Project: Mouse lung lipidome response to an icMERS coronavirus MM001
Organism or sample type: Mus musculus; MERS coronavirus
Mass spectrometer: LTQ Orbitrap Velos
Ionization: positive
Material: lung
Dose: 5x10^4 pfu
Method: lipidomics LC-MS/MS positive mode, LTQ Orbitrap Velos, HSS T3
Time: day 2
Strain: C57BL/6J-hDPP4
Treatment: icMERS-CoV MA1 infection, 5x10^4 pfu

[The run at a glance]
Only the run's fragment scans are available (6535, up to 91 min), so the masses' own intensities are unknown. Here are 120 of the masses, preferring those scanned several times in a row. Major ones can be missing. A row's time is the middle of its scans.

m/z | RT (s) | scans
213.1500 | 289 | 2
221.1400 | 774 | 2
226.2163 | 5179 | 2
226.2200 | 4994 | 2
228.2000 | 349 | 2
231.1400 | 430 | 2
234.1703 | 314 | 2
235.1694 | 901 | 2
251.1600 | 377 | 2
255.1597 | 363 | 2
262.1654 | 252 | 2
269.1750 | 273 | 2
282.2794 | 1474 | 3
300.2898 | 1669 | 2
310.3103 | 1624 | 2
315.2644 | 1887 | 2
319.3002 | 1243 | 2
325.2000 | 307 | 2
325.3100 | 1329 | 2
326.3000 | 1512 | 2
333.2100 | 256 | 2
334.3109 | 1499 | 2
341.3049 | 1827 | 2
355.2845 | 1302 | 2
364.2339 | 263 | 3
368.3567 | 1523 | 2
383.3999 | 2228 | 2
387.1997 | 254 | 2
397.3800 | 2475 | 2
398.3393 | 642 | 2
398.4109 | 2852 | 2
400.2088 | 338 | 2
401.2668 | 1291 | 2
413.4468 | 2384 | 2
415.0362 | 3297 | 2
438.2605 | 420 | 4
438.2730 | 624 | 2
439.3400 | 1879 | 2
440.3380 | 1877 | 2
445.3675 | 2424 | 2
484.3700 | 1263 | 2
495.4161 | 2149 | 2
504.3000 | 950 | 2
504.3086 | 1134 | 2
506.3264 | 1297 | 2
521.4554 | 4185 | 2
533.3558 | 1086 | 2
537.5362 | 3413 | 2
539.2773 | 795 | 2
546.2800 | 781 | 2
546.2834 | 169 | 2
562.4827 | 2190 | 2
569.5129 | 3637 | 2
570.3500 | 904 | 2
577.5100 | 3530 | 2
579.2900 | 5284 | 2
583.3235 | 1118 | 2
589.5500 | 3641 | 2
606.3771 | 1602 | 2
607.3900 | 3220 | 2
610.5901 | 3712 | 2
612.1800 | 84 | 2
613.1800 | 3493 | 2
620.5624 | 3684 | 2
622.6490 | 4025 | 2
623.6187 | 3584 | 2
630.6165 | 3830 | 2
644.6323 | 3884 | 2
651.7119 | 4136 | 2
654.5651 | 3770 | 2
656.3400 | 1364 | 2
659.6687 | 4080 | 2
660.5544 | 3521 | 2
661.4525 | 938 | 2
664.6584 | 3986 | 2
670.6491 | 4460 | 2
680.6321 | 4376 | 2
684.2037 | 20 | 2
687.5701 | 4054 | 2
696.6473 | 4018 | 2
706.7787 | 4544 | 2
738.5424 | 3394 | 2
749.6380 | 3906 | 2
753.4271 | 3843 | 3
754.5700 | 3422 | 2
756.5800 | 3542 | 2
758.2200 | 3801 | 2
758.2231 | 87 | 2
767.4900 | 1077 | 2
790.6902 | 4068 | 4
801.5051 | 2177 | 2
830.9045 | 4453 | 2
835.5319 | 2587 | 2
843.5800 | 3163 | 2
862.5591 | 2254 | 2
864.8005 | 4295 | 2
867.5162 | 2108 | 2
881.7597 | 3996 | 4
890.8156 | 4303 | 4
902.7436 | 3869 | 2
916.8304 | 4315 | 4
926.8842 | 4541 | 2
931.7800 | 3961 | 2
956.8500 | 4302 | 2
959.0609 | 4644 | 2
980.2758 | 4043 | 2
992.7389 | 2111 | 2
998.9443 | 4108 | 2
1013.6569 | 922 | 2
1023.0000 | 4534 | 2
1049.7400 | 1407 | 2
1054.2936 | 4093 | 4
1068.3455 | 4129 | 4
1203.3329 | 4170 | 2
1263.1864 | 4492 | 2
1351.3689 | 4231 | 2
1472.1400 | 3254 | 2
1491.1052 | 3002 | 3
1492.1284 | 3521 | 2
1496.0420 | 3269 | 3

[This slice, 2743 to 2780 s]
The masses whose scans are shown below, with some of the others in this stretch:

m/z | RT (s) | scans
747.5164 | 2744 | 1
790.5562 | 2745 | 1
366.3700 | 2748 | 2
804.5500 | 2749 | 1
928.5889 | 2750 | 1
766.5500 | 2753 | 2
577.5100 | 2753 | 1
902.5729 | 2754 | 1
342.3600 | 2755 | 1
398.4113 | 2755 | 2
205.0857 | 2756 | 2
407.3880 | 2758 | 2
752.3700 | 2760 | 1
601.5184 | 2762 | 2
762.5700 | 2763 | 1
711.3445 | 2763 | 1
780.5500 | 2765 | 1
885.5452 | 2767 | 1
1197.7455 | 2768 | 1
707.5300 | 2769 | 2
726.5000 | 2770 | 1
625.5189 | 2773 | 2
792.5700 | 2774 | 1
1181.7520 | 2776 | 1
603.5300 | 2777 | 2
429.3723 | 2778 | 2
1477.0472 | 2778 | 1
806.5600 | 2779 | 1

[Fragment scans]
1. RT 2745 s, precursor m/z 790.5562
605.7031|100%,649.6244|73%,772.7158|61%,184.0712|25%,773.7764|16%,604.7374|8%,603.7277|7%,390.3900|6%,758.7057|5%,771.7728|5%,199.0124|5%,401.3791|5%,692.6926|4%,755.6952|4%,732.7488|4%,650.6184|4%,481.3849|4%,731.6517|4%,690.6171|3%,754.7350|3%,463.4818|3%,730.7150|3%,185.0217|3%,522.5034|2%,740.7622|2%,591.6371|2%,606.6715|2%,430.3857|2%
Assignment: Best ion formula, uncertain: C42H81NO10P+. Some main peaks are unassigned, so the spectrum may be mixed.

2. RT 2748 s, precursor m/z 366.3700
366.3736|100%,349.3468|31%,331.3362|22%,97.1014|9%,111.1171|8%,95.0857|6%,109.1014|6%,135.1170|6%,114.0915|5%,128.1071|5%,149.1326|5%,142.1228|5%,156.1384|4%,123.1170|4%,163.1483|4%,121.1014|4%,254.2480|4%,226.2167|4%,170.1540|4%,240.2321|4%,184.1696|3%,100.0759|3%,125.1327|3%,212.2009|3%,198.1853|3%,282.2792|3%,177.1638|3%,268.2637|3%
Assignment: C24H48NO+; most likely C24H47NO as [M+H]+. No structure assigned. Confidence 0.98. Class: Fatty Acyls.
Annotated peaks:
  366.3736 = C24H48NO+ (precursor)
  349.3468 = C24H45O+ (NH3 lost)
  331.3362 = C24H43+ (H2O + NH3 lost)
  282.2792 = C18H36NO+ (C6H12 lost)
  268.2637 = C17H34NO+ (C7H14 lost)
  254.2480 = C16H32NO+
  240.2321 = C15H30NO+
  226.2167 = C14H28NO+
  212.2009 = C13H26NO+
  198.1853 = C12H24NO+
  184.1696 = C11H22NO+
  177.1638 = C13H21+
  170.1540 = C10H20NO+
  163.1483 = C12H19+
  156.1384 = C9H18NO+
  149.1326 = C11H17+
  142.1228 = C8H16NO+
  135.1170 = C10H15+
  128.1071 = C7H14NO+
  125.1327 = C9H17+
  123.1170 = C9H15+
  121.1014 = C9H13+
  114.0915 = C6H12NO+
  111.1171 = C8H15+
  109.1014 = C8H13+
  100.0759 = C5H10NO+
  97.1014 = C7H13+
  95.0857 = C7H11+

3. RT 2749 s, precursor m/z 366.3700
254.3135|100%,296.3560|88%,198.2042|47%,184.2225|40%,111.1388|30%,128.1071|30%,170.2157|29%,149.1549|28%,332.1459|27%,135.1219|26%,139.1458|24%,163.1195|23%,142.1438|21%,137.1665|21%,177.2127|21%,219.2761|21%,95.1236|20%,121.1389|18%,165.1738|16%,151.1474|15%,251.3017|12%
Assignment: Ion formula C24H48NO+; adduct and structure open. This scan alone may not settle the call. Some main peaks are unassigned, so the spectrum may be mixed.

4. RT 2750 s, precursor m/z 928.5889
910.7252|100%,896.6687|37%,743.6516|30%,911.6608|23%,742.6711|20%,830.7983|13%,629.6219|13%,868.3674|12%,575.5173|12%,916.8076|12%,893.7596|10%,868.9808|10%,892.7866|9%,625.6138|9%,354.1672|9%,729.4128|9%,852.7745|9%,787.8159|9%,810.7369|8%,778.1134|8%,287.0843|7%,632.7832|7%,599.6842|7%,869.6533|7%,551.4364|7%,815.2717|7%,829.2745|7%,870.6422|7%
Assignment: Best ion formula, uncertain: C49H87NO13P+. Some main peaks are unassigned, so the spectrum may be mixed.

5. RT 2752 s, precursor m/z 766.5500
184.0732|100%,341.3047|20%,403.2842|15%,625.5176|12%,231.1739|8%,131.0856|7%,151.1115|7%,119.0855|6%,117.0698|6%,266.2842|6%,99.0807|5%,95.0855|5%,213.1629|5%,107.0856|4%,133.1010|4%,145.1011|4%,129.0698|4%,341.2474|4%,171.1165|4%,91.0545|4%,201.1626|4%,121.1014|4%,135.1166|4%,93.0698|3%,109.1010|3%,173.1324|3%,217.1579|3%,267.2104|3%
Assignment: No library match. No confident formula. Small ions: 131.0856 C10H11+, 119.0855 C9H11+, 117.0698 C9H9+.

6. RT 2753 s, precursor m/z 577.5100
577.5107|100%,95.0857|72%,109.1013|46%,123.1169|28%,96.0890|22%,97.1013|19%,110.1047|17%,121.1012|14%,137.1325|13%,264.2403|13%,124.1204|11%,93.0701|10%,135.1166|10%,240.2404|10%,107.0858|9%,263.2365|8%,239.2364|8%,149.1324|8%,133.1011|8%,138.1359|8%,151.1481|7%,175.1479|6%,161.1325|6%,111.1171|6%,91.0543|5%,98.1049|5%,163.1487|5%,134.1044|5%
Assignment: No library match. Candidate ion formulas, none certain: C37H70O2P+ 0.74. Small ions: 163.1487 C12H19+, 161.1325 C12H17+, 151.1481 C11H19+, 149.1324 C11H17+, 137.1325 C10H17+, 133.1011 C10H13+, 123.1169 C9H15+, 121.1012 C9H13+, 111.1171 C8H15+, 109.1013 C8H13+, 107.0858 C8H11+, 97.1013 C7H13+, 95.0857 C7H11+, 93.0701 C7H9+, 91.0543 C7H7+.

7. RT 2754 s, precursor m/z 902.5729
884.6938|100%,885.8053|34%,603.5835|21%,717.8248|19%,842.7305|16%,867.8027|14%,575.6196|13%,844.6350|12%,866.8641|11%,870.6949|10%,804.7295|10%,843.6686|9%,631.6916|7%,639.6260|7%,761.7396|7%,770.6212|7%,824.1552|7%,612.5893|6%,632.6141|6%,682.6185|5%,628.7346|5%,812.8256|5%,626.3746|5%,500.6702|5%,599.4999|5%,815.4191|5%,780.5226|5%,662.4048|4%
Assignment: Best ion formula, uncertain: C47H85NO13P+. Some main peaks are unassigned, so the spectrum may be mixed.

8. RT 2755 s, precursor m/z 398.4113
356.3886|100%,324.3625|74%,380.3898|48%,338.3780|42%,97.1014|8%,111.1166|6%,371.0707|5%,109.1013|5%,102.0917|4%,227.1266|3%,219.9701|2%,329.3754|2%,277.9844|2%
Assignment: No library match. No confident formula. Small ions: 111.1166 C8H15+, 97.1014 C7H13+.

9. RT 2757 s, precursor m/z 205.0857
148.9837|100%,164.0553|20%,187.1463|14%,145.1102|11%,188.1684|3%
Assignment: Best ion formula, uncertain: C12H13O3+. This scan alone may not settle the call. Some main peaks are unassigned, so the spectrum may be mixed.

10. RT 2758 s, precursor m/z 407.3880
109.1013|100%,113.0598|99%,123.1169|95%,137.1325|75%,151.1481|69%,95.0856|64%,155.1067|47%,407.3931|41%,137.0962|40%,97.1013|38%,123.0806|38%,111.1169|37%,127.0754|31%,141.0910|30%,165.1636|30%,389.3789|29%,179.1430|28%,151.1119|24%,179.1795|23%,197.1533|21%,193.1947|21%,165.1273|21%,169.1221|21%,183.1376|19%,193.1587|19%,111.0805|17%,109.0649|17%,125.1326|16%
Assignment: Ion formula C27H51O2+; adduct and structure open. Confidence 0.94.
Annotated peaks:
  407.3931 = C27H51O2+ (precursor)
  389.3789 = C27H49O+ (H2O lost)
  197.1533 = C12H21O2+
  193.1947 = C14H25+
  193.1587 = C13H21O+
  183.1376 = C11H19O2+
  179.1795 = C13H23+
  179.1430 = C12H19O+
  169.1221 = C10H17O2+
  165.1636 = C12H21+
  165.1273 = C11H17O+
  155.1067 = C9H15O2+
  151.1481 = C11H19+
  151.1119 = C10H15O+
  141.0910 = C8H13O2+
  137.1325 = C10H17+
  137.0962 = C9H13O+
  127.0754 = C7H11O2+
  125.1326 = C9H17+
  123.1169 = C9H15+
  123.0806 = C8H11O+
  113.0598 = C6H9O2+
  111.1169 = C8H15+
  111.0805 = C7H11O+
  109.1013 = C8H13+
  109.0649 = C7H9O+
  97.1013 = C7H13+
  95.0856 = C7H11+

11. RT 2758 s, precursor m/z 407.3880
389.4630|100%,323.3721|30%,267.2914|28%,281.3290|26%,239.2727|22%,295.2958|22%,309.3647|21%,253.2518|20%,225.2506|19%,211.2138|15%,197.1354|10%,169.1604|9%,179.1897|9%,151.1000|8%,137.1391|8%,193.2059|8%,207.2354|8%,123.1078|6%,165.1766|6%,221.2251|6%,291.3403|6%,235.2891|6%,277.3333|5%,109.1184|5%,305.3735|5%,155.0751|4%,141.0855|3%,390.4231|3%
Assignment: Ion formula C27H51O2+; adduct and structure open. This scan alone may not settle the call. Some main peaks are unassigned, so the spectrum may be mixed.

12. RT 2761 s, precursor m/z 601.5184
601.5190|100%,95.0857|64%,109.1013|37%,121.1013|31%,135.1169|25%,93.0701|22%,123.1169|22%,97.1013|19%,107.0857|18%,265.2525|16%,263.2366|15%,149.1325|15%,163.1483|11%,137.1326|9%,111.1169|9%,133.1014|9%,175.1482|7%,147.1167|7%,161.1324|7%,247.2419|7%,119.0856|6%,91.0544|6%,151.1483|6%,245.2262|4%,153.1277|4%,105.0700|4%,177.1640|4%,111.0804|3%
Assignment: C39H69O4+; most likely C39H70O5 as [M+H-H2O]+. No structure assigned. Confidence 0.83.
Annotated peaks:
  601.5190 = C39H69O4+ (precursor)
  265.2525 = C18H33O+
  263.2366 = C18H31O+
  247.2419 = C18H31+
  245.2262 = C18H29+
  177.1640 = C13H21+
  175.1482 = C13H19+
  163.1483 = C12H19+
  161.1324 = C12H17+
  153.1277 = C10H17O+
  151.1483 = C11H19+
  149.1325 = C11H17+
  147.1167 = C11H15+
  137.1326 = C10H17+
  135.1169 = C10H15+
  133.1014 = C10H13+
  123.1169 = C9H15+
  121.1013 = C9H13+
  119.0856 = C9H11+
  111.1169 = C8H15+
  111.0804 = C7H11O+
  109.1013 = C8H13+
  107.0857 = C8H11+
  105.0700 = C8H9+
  97.1013 = C7H13+
  95.0857 = C7H11+
  93.0701 = C7H9+
  91.0544 = C7H7+

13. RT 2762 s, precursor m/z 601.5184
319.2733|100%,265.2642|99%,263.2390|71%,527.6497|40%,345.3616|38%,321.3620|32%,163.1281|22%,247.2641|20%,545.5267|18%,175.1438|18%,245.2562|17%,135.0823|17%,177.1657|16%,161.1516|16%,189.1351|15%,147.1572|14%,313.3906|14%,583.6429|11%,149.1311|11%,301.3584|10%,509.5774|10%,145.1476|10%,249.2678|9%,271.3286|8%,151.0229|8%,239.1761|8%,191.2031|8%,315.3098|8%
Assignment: Best ion formula, uncertain: C39H69O4+. This scan alone may not settle the call.

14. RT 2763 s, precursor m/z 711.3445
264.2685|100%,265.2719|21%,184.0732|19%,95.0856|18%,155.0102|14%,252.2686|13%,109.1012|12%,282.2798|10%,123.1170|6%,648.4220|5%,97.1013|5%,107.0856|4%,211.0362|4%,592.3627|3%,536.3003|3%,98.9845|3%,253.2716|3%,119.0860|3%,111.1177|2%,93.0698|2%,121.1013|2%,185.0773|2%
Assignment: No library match. No confident formula. Small ions: 123.1170 C9H15+, 109.1012 C8H13+, 95.0856 C7H11+.

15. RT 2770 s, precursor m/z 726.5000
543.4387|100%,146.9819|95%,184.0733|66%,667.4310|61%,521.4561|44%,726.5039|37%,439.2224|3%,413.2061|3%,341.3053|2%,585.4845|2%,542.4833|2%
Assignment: C38H74NNaO8P+; most likely C38H74NO8P as [M+Na]+. No structure assigned. Confidence 0.87.
Annotated peaks:
  726.5039 = C38H74NNaO8P+ (precursor)
  667.4310 = C35H65NaO8P+ (C3H9N lost)
  146.9819 = C2H5NaO4P+

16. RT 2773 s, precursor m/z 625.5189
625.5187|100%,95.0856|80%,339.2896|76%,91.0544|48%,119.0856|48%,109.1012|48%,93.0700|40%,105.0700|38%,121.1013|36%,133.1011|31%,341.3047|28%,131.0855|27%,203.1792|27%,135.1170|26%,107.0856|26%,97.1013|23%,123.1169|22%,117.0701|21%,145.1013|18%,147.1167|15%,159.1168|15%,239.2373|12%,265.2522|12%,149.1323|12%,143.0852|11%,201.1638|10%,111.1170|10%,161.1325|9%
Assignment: C41H69O4+; most likely C41H70O5 as [M+H-H2O]+. No structure assigned. Confidence 0.97.
Annotated peaks:
  625.5187 = C41H69O4+ (precursor)
  341.3047 = C21H41O3+
  339.2896 = C21H39O3+
  265.2522 = C18H33O+
  239.2373 = C16H31O+
  203.1792 = C15H23+
  201.1638 = C15H21+
  161.1325 = C12H17+
  159.1168 = C12H15+
  149.1323 = C11H17+
  147.1167 = C11H15+
  145.1013 = C11H13+
  143.0852 = C11H11+
  135.1170 = C10H15+
  133.1011 = C10H13+
  131.0855 = C10H11+
  123.1169 = C9H15+
  121.1013 = C9H13+
  119.0856 = C9H11+
  117.0701 = C9H9+
  111.1170 = C8H15+
  109.1012 = C8H13+
  107.0856 = C8H11+
  105.0700 = C8H9+
  97.1013 = C7H13+
  95.0856 = C7H11+
  93.0700 = C7H9+
  91.0544 = C7H7+

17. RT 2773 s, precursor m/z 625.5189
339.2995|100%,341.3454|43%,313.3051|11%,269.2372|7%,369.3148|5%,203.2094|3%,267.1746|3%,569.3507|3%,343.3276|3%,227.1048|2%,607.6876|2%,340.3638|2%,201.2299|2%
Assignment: Ion formula C41H69O4+; adduct and structure open. This scan alone may not settle the call. Some main peaks are unassigned, so the spectrum may be mixed.

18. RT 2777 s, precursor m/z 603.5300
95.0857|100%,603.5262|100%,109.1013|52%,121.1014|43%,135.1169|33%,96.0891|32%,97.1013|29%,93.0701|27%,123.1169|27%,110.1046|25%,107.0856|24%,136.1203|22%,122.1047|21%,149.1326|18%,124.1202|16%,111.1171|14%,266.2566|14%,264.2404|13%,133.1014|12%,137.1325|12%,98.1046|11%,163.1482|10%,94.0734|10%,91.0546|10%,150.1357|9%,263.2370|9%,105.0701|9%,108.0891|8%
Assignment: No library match. Candidate ion formulas, none certain: C34H71N2O6+ 0.08. Small ions: 163.1482 C12H19+, 149.1326 C11H17+, 137.1325 C10H17+, 135.1169 C10H15+, 133.1014 C10H13+, 123.1169 C9H15+, 121.1014 C9H13+, 111.1171 C8H15+, 109.1013 C8H13+, 107.0856 C8H11+, 105.0701 C8H9+, 97.1013 C7H13+, 95.0857 C7H11+, 93.0701 C7H9+, 91.0546 C7H7+.

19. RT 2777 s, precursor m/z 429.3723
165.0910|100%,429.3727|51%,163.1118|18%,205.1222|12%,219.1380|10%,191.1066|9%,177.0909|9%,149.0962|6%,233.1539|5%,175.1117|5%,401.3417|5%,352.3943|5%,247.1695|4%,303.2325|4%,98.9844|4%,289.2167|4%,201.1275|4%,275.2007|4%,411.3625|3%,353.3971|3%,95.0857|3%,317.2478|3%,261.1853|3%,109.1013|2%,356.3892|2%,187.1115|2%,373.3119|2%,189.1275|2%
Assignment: Best ion formula, uncertain: C29H49O2+. Confidence 0.61. Class: Prenol lipids.
Annotated peaks:
  429.3727 = C29H49O2+ (precursor)
  401.3417 = C27H45O2+ (C2H4 lost)
  303.2325 = C20H31O2+
  289.2167 = C19H29O2+
  247.1695 = C16H23O2+
  233.1539 = C15H21O2+
  219.1380 = C14H19O2+
  205.1222 = C13H17O2+
  191.1066 = C12H15O2+
  177.0909 = C11H13O2+
  175.1117 = C12H15O+
  165.0910 = C10H13O2+
  163.1118 = C11H15O+
  149.0962 = C10H13O+

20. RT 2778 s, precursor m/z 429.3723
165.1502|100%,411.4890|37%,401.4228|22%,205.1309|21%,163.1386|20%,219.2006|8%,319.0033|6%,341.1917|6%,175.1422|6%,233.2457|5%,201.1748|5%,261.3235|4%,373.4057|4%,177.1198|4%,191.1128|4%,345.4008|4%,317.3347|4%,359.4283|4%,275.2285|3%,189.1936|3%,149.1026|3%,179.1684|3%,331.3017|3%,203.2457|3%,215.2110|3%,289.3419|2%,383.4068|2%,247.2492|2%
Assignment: Ion formula C29H49O2+; adduct and structure open. This scan alone may not settle the call. Some main peaks are unassigned, so the spectrum may be mixed.

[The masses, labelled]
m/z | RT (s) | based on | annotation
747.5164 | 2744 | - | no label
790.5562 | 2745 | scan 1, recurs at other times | tentatively C42H81NO10P+ (the spectrum may be mixed) (perhaps background, or a peak's tail)
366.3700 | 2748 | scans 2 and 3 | probably C24H47NO [M+H]+
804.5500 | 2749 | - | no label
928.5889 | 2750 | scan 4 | tentatively C49H87NO13P+ (the spectrum may be mixed)
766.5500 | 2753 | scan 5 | no label
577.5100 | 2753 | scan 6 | no label
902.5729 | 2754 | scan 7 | tentatively C47H85NO13P+ (the spectrum may be mixed)
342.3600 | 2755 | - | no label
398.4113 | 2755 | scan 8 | no label
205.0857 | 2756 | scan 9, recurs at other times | tentatively C12H13O3+ (the spectrum may be mixed) (perhaps background, or a peak's tail)
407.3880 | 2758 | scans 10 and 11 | C27H51O2+
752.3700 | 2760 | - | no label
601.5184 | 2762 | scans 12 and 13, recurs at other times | probably C39H70O5 [M+H-H2O]+ (perhaps background, or a peak's tail)
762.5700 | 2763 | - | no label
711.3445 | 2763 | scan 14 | no label
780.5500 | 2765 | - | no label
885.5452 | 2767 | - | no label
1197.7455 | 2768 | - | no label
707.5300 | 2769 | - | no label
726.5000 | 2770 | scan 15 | probably C38H74NO8P [M+Na]+
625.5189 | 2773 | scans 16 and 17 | probably C41H70O5 [M+H-H2O]+
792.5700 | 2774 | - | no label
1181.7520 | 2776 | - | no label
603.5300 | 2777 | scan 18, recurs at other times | no label (perhaps background, or a peak's tail)
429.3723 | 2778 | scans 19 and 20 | tentatively C29H49O2+
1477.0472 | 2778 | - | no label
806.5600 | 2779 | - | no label